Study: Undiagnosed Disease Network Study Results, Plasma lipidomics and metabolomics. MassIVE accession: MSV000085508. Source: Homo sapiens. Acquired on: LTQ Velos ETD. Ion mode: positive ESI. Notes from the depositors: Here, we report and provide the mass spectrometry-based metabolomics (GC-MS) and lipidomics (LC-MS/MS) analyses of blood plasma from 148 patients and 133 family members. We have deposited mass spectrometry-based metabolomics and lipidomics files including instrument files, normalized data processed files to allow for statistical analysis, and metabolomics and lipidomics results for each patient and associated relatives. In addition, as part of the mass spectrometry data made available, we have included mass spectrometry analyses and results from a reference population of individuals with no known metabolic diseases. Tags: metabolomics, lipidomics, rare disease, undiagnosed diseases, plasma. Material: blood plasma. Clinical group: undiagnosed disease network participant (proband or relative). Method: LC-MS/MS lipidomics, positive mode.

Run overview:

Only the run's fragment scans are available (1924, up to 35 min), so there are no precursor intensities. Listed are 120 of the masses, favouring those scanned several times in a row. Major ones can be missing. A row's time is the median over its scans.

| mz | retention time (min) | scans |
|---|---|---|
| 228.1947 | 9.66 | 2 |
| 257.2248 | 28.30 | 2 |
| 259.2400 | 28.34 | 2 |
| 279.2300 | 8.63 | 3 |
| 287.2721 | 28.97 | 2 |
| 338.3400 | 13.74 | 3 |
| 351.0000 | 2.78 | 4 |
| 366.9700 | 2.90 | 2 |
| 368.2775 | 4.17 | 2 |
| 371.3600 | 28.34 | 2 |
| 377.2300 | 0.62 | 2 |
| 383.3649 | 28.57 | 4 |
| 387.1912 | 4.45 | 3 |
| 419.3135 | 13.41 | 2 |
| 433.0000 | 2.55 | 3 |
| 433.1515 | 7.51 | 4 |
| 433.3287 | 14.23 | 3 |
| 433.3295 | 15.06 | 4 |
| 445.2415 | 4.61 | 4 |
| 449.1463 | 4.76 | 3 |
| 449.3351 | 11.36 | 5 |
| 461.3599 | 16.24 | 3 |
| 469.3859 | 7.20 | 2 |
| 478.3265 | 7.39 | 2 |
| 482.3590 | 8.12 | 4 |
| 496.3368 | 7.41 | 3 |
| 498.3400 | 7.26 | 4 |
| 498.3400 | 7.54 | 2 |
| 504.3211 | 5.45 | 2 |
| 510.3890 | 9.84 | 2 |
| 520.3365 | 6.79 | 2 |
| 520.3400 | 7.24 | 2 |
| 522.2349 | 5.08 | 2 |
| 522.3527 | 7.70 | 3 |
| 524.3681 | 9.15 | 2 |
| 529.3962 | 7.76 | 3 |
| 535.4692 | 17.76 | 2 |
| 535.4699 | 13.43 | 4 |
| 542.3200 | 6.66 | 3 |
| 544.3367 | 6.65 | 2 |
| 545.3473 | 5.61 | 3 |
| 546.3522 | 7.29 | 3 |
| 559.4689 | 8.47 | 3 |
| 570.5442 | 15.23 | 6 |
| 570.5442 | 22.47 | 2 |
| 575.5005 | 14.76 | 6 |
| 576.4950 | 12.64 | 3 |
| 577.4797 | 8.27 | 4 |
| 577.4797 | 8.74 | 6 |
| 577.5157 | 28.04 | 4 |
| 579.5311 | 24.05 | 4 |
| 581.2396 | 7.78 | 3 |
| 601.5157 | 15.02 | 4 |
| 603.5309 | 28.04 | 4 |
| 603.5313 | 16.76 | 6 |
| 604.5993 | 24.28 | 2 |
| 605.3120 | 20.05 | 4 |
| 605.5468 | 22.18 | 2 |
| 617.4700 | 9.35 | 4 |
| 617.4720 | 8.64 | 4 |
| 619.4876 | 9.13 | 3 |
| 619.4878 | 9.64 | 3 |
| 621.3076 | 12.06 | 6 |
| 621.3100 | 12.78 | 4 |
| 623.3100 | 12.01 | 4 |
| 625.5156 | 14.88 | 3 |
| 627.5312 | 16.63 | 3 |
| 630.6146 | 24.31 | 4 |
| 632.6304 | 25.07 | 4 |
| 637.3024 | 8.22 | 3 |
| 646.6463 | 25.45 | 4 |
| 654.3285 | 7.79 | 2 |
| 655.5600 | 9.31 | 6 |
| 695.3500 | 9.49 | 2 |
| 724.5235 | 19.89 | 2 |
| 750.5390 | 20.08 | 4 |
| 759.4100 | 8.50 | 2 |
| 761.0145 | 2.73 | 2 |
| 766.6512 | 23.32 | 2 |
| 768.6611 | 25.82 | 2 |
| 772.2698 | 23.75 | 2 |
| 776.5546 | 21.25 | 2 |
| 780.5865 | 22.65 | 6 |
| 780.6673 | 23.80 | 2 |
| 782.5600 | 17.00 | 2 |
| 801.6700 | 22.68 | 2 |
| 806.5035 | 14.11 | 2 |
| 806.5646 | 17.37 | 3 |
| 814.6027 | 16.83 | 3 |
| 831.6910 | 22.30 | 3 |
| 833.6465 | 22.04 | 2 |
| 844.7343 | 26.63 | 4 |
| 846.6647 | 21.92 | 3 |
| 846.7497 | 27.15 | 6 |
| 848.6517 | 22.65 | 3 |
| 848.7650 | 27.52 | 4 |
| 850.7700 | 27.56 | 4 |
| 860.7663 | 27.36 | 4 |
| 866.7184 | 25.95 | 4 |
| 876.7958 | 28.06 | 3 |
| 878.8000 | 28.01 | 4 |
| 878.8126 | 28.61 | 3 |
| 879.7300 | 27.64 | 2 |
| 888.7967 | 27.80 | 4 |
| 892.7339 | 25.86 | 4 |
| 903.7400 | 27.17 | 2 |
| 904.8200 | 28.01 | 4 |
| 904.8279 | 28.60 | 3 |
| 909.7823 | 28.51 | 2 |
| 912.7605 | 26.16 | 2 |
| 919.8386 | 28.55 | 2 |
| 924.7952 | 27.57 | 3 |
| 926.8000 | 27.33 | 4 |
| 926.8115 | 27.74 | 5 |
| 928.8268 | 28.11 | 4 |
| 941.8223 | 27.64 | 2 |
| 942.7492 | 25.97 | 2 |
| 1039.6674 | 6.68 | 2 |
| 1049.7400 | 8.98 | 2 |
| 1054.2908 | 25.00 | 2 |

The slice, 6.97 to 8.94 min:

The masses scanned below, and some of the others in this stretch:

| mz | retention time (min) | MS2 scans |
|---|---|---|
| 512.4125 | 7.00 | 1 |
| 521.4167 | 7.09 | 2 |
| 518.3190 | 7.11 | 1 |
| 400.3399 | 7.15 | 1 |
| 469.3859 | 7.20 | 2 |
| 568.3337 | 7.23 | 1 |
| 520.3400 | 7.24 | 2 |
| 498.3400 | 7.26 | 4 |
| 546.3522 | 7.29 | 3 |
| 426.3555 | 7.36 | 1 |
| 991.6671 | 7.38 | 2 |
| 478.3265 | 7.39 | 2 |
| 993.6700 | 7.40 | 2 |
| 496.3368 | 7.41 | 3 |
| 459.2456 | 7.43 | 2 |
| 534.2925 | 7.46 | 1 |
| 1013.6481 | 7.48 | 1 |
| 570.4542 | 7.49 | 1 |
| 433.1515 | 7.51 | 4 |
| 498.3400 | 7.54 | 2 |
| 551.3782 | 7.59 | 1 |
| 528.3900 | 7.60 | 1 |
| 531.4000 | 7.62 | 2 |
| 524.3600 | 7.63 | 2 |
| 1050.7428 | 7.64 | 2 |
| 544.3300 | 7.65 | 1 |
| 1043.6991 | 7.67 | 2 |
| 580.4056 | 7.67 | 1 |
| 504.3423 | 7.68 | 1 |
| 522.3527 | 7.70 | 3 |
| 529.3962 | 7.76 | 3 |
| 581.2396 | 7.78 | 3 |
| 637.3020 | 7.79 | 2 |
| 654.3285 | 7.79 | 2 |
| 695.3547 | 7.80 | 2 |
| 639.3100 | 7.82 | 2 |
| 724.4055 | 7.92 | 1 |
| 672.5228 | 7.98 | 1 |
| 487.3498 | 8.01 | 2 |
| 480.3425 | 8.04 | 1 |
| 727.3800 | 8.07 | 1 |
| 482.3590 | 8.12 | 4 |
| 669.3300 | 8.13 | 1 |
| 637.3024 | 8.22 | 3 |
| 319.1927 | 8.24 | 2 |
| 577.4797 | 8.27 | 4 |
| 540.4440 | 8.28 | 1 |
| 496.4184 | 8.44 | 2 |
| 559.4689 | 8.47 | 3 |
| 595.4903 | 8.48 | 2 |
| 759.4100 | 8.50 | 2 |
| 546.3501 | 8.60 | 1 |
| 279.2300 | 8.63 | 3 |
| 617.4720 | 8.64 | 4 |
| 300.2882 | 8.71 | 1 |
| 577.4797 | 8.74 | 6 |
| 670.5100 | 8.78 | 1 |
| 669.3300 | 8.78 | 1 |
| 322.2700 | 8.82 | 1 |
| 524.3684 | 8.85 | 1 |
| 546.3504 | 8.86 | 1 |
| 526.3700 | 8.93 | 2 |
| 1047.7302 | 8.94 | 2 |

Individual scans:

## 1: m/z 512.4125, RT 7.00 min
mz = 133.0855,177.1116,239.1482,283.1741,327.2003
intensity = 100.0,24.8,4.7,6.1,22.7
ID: Ion C26H58NO8+, likely [M+NH4]+ of C26H54O8; structure open. Class: Organooxygen compounds.
Structure candidates for C26H54O8 [M+NH4]+, most likely first: Dodecylheptaglycol, CCCCCCCCCCCCOCCOCCOCCOCCOCCOCCOCCO: 38%; CCCCCCCCCCC(C)OCCOCCOCCOCCOCCOCCOCCO (in silico): 4%; CCCCCCCC(CCCC)OCCOCCOCCOCCOCCOCCOCCO: 4%; something else: 54%
Fragment ions: 327.2003 = C14H31O8+; 283.1741 = C12H27O7+; 239.1482 = C10H23O6+; 177.1116 = C8H17O4+; 133.0855 = C6H13O3+

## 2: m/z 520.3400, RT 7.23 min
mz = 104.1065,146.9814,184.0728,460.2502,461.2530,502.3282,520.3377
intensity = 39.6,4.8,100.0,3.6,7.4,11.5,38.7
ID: Formula only (level 4): ion C33H46NO4+; adduct uncertain.
Fragment ions: 520.3377 = C33H46NO4+ (precursor); 502.3282 = C33H44NO3+; 104.1065 = C5H14NO+

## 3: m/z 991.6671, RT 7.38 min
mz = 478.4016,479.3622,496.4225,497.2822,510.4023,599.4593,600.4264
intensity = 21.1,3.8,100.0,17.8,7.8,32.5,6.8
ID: Composition C48H101N2O14P2+; not identified further. This scan alone may not settle the call.
Fragment ions: 599.4593 = C33H63N2O7+

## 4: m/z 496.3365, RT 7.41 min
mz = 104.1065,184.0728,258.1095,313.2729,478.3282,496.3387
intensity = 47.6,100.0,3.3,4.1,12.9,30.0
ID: lysophosphatidylcholine; LPC 16:0; C24H50NO7P; [M+H]+.
Fragment ions: 496.3387 = C24H51NO7P+ (precursor); 478.3282 = C24H49NO6P+; 313.2729 = C19H37O3+; 184.0728 = C5H15NO4P+; 104.1065 = C5H14NO+

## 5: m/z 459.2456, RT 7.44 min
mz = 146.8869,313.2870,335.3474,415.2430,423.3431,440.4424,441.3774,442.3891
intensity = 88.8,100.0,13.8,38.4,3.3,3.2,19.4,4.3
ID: Best ion formula, uncertain: C21H41NaO7P+. This scan alone may not settle the call.

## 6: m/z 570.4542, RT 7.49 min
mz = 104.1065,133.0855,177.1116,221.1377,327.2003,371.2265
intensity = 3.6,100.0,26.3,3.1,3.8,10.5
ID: Ion C29H64NO9+, likely [M+NH4]+ of C29H60O9; structure open. Class: Organooxygen compounds.
Structure candidates for C29H60O9 [M+NH4]+, most likely first: CCCCCCCCCCCC(C)OCCOCCOCCOCCOCCOCCOCCOCCO: 27%; CCCCCCCCCCCCCOCCOCCOCCOCCOCCOCCOCCOCCO: 18%; something else: 55%
Fragment ions: 371.2265 = C16H35O9+; 177.1116 = C8H17O4+; 133.0855 = C6H13O3+

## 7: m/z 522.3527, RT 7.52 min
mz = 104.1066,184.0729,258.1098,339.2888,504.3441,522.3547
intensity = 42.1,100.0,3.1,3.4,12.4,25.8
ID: Lipid: LPC 18:1 (C26H52NO7P, [M+H]+).
Fragment ions: 522.3547 = C26H53NO7P+ (precursor); 504.3441 = C26H51NO6P+; 184.0729 = C5H15NO4P+; 104.1066 = C5H14NO+

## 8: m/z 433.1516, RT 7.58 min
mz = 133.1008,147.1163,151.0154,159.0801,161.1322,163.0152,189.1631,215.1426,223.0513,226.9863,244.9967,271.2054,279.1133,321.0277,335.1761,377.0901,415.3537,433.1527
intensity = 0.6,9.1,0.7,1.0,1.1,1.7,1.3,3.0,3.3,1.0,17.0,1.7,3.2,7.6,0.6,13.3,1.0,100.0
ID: Mass differences fit C4H8 to 377.0901. Fragments with one fitting formula: 161.1322 C12H17+, 147.1163 C11H15+. Tentative formulas, best first: C19H31O7P2+, score 0.46; C24H27NaO4P+, score 0.12.

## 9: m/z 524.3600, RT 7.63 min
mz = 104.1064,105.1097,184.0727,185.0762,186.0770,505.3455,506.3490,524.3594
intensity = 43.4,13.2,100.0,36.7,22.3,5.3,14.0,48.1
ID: Best ion formula, uncertain: C26H53NO7P+. Class: Glycerophospholipids. The selected precursor is its M+2 isotope peak.

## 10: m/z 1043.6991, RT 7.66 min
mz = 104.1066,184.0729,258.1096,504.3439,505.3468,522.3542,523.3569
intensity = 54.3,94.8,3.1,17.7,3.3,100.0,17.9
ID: Elutes with scan 7, and together they fit one molecule, C26H52NO7P, as [M+H]+ there and [2M+H]+ here. The ion is then C52H105N2O14P2+.
Fragment ions: 184.0729 = C5H15NO4P+; 104.1066 = C5H14NO+

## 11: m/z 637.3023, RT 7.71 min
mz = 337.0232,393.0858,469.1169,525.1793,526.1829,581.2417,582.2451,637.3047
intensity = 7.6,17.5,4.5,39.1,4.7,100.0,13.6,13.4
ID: Best ion formula, uncertain: C33H51O8P2+.
Structure candidates for C33H50O8P2 [M+H]+, most likely first: CC(C)(C)c1ccc(OP2(=O)OCC3(CO2)COP(=O)(Oc2ccc(C(C)(C)C)cc2C(C)(C)C)OC3)c(C(C)(C)C)c1: 47%; something else: 53%
Fragment ions: 637.3047 = C33H51O8P2+ (precursor); 581.2417 = C29H43O8P2+; 525.1793 = C25H35O8P2+; 469.1169 = C21H27O8P2+; 393.0858 = C15H23O8P2+; 337.0232 = C11H15O8P2+

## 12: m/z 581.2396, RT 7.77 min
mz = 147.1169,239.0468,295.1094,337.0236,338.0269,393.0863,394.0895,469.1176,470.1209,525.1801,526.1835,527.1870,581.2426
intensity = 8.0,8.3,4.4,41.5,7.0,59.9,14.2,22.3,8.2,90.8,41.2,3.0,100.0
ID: Mass differences fit C4H8 to 525.1801. Fragments with one fitting formula: 147.1169 C11H15+.

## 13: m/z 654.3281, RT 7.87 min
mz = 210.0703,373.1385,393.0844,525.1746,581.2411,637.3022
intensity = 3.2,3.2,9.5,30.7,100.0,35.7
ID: Best ion formula, uncertain: C33H54NO8P2+.
Structure candidates for C33H50O8P2 [M+NH4]+, most likely first: CC(C)(C)c1ccc(OP2(=O)OCC3(CO2)COP(=O)(Oc2ccc(C(C)(C)C)cc2C(C)(C)C)OC3)c(C(C)(C)C)c1: 33%; something else: 67%
Fragment ions: 637.3022 = C33H51O8P2+; 581.2411 = C29H43O8P2+; 393.0844 = C15H23O8P2+

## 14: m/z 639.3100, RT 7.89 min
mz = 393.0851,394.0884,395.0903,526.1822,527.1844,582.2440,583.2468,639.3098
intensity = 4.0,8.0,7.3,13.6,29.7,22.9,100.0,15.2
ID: No annotation.

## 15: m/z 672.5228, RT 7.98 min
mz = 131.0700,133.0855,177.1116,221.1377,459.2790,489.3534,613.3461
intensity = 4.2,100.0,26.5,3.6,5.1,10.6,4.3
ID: Ion C34H74NO11+, likely [M+NH4]+ of C34H70O11; structure open. Class: Organooxygen compounds.
Structure candidates for C34H70O11 [M+NH4]+, most likely first: CCCCCCCCCCCCCCOCCOCCOCCOCCOCCOCCOCCOCCOCCOCCO: 49%; something else: 51%
Fragment ions: 459.2790 = C20H43O11+; 177.1116 = C8H17O4+; 133.0855 = C6H13O3+; 131.0700 = C6H11O3+

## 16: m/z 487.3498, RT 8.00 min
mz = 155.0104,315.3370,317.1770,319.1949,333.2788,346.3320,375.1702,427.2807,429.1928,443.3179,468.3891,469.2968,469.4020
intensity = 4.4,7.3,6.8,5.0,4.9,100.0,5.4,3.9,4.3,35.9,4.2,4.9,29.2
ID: Best ion formula, uncertain: C29H47N2O4+. This scan alone may not settle the call.
Fragment ions: 346.3320 = C23H42N2+•; 333.2788 = C22H37O2+

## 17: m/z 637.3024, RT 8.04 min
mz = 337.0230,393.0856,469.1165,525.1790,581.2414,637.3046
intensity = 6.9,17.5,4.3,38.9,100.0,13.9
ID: Best ion formula, uncertain: C33H51O8P2+. This ion alone may not settle the call.
Fragment ions: 637.3046 = C33H51O8P2+ (precursor); 581.2414 = C29H43O8P2+; 525.1790 = C25H35O8P2+; 469.1165 = C21H27O8P2+; 393.0856 = C15H23O8P2+; 337.0230 = C11H15O8P2+

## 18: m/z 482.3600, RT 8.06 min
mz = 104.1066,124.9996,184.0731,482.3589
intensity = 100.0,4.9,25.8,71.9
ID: Probably LPC O-16:0, C24H52NO6P, as [M+H]+.
Fragment ions: 482.3589 = C24H53NO6P+ (precursor); 184.0731 = C5H15NO4P+; 124.9996 = C2H6O4P+; 104.1066 = C5H14NO+

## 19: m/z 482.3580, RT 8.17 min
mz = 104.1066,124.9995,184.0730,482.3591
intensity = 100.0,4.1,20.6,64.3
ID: Probably LPC O-16:0, C24H52NO6P, as [M+H]+.
Fragment ions: 482.3591 = C24H53NO6P+ (precursor); 184.0730 = C5H15NO4P+; 124.9995 = C2H6O4P+; 104.1066 = C5H14NO+

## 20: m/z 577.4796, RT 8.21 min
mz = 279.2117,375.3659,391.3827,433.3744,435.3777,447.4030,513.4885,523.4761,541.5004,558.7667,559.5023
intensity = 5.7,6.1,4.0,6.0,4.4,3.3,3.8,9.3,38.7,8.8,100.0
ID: Composition C36H65O5+; not identified further. This scan alone may not settle the call. Some main peaks are unassigned, so the spectrum may be mixed.

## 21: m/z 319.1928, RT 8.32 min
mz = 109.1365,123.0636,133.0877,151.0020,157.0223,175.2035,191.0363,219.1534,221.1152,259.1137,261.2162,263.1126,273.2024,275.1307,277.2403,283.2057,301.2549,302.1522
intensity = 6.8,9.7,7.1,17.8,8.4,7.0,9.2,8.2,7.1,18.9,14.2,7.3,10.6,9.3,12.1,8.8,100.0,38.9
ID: Best ion formula, uncertain: C15H28NO6+. The selected precursor is its M+1 isotope peak.

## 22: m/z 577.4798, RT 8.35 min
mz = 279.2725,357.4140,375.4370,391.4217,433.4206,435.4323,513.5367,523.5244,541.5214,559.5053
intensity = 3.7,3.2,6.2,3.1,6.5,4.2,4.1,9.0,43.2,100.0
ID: Composition C36H65O5+; not identified further. This scan alone may not settle the call. Some main peaks are unassigned, so the spectrum may be mixed.

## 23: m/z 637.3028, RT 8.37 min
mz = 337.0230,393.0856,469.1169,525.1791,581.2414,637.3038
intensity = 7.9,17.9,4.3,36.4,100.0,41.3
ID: Tentatively CC(C)(C)c1ccc(OP2(=O)OCC3(CO2)COP(=O)(Oc2ccc(C(C)(C)C)cc2C(C)(C)C)OC3)c(C(C)(C)C)c1 (C33H50O8P2, [M+H]+). This scan alone may not settle the call.
Structure candidates for C33H50O8P2 [M+H]+, most likely first: CC(C)(C)c1ccc(OP2(=O)OCC3(CO2)COP(=O)(Oc2ccc(C(C)(C)C)cc2C(C)(C)C)OC3)c(C(C)(C)C)c1: 53%; something else: 47%
Fragment ions: 637.3038 = C33H51O8P2+ (precursor); 581.2414 = C29H43O8P2+; 525.1791 = C25H35O8P2+; 469.1169 = C21H27O8P2+; 393.0856 = C15H23O8P2+; 337.0230 = C11H15O8P2+

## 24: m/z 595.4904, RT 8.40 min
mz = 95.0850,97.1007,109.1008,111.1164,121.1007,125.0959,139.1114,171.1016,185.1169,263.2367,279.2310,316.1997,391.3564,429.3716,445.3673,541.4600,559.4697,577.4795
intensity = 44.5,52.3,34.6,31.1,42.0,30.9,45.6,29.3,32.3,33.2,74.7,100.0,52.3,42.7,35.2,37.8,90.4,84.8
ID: Best ion formula, uncertain: C36H67O6+. This ion alone may not settle the call.
Fragment ions: 577.4795 = C36H65O5+; 559.4697 = C36H63O4+; 541.4600 = C36H61O3+; 391.3564 = C26H47O2+; 279.2310 = C18H31O2+; 263.2367 = C18H31O+; 185.1169 = C10H17O3+; 171.1016 = C9H15O3+; 139.1114 = C9H15O+; 125.0959 = C8H13O+; 121.1007 = C9H13+; 111.1164 = C8H15+; 109.1008 = C8H13+; 97.1007 = C7H13+; 95.0850 = C7H11+

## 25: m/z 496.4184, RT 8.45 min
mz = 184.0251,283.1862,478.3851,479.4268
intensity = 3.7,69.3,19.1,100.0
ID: Composition C26H58NO7+; not identified further. This scan alone may not settle the call. Some main peaks are unassigned, so the spectrum may be mixed.

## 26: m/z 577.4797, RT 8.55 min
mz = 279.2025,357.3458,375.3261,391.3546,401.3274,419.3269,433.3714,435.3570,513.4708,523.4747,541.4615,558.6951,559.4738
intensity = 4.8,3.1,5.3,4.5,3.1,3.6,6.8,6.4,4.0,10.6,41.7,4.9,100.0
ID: Composition C36H65O5+; not identified further. This scan alone may not settle the call.

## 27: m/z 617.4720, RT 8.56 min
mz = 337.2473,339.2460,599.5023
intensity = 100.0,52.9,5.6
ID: Best ion formula, uncertain: C36H66NaO6+. This scan alone may not settle the call.

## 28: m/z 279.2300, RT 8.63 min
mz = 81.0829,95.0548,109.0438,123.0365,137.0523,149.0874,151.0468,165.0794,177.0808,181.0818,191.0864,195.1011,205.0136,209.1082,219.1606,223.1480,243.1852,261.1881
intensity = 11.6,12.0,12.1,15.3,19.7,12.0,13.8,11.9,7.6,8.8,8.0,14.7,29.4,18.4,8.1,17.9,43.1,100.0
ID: Composition C18H31O2+; not identified further. This scan alone may not settle the call. Some main peaks are unassigned, so the spectrum may be mixed.

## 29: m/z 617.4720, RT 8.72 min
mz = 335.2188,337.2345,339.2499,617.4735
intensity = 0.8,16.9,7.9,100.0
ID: Best ion formula, uncertain: C36H66NaO6+.
Fragment ions: 617.4735 = C36H66NaO6+ (precursor); 339.2499 = C18H36NaO4+; 337.2345 = C18H34NaO4+; 335.2188 = C18H32NaO4+

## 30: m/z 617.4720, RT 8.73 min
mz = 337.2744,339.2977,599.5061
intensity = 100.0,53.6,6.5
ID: Best ion formula, uncertain: C36H66NaO6+. This scan alone may not settle the call.

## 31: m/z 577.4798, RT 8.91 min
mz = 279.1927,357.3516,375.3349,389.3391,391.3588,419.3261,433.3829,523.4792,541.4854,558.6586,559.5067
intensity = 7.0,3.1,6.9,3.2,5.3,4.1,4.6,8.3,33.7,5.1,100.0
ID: Composition C36H65O5+; not identified further. This scan alone may not settle the call. Some main peaks are unassigned, so the spectrum may be mixed.

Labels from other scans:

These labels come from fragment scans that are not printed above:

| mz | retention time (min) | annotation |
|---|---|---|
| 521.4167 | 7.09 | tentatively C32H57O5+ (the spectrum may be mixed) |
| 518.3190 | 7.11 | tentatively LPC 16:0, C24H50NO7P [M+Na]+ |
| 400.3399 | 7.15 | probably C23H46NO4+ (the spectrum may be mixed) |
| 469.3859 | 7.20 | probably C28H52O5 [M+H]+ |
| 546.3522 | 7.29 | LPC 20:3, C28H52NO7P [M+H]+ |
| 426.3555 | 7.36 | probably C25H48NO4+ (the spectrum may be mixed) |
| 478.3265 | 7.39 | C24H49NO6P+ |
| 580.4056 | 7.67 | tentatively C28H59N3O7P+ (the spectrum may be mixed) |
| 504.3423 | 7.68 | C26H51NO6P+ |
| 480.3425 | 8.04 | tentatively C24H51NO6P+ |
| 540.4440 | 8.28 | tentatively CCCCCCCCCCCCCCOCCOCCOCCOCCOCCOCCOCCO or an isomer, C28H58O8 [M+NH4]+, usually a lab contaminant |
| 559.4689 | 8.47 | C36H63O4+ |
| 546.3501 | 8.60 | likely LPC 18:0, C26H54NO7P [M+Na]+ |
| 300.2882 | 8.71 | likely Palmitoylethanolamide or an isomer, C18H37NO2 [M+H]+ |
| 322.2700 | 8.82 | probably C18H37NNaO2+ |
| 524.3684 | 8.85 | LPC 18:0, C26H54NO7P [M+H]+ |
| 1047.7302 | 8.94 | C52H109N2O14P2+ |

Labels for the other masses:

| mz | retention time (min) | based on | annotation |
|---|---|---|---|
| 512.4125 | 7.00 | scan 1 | probably C26H54O8 [M+NH4]+ |
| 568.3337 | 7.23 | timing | probably [M+Na]+ of the molecule that gives 546.3522 (LPC 20:3) |
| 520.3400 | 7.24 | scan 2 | C33H46NO4+ |
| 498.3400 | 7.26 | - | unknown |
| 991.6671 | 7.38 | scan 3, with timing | probably [2M+H]+ of the molecule that gives 496.3368 (LPC 16:0) |
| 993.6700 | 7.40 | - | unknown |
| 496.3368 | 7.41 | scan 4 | LPC 16:0, C24H50NO7P [M+H]+ |
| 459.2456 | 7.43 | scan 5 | tentatively C21H41NaO7P+ |
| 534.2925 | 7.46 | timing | probably [M+K]+ of the molecule that gives 496.3368 (LPC 16:0) |
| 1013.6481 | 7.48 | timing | probably [2M+Na]+ of the molecule that gives 496.3368 (LPC 16:0) |
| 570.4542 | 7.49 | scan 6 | probably C29H60O9 [M+NH4]+ |
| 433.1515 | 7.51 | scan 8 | unknown |
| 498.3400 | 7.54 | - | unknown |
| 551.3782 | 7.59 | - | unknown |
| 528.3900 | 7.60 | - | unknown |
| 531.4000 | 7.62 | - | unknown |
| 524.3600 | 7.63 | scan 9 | perhaps an isotope peak of C26H53NO7P+ |
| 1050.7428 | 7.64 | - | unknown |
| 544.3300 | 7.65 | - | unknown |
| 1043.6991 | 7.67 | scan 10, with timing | probably [2M+H]+ of the molecule that gives 522.3527 (LPC 18:1) |
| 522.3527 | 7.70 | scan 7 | LPC 18:1, C26H52NO7P [M+H]+ |
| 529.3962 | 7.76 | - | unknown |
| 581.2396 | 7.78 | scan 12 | unknown |
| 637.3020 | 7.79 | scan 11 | tentatively C33H51O8P2+ |
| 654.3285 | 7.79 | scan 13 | tentatively C33H54NO8P2+ |
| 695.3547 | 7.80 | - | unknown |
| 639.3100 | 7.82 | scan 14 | unknown |
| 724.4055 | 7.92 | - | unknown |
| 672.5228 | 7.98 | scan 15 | probably C34H70O11 [M+NH4]+ |
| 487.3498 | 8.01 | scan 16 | tentatively C29H47N2O4+ |
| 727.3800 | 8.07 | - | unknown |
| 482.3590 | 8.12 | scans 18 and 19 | likely LPC O-16:0, C24H52NO6P [M+H]+ |
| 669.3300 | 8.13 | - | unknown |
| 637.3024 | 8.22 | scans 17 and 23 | tentatively CC(C)(C)c1ccc(OP2(=O)OCC3(CO2)COP(=O)(Oc2ccc(C(C)(C)C)cc2C(C)(C)C)OC3)c(C(C)(C)C)c1, C33H50O8P2 [M+H]+, usually a lab contaminant |
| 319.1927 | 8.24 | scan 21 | perhaps an isotope peak of C15H28NO6+ |
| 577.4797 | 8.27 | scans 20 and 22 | probably C36H65O5+ (the spectrum may be mixed) |
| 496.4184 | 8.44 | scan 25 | probably C26H58NO7+ (the spectrum may be mixed) |
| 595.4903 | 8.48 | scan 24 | tentatively C36H67O6+ |
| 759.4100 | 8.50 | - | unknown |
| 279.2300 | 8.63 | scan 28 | probably C18H31O2+ (the spectrum may be mixed) |
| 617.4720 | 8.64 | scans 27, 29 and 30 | tentatively C36H66NaO6+ |
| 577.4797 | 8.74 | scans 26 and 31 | probably C36H65O5+ |
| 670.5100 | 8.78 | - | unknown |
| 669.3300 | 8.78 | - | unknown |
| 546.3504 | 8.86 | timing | probably [M+Na]+ of the molecule that gives 524.3684 (LPC 18:0) |
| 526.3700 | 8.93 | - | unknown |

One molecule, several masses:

- At 7.29 min, 2 masses probably come from one molecule, LPC 20:3 (C28H52NO7P): 546.3522 [M+H]+ and 568.3337 [M+Na]+.
- At 7.41 min, 4 masses probably come from one molecule, LPC 16:0 (C24H50NO7P): 496.3368 [M+H]+, 534.2925 [M+K]+, 991.6671 [2M+H]+ and 1013.6481 [2M+Na]+.
- At 7.70 min, 2 masses probably come from one molecule, LPC 18:1 (C26H52NO7P): 522.3527 [M+H]+ and 1043.6991 [2M+H]+.
- At 8.85 min, 2 masses probably come from one molecule, LPC 18:0 (C26H54NO7P): 524.3684 [M+H]+ and 546.3504 [M+Na]+.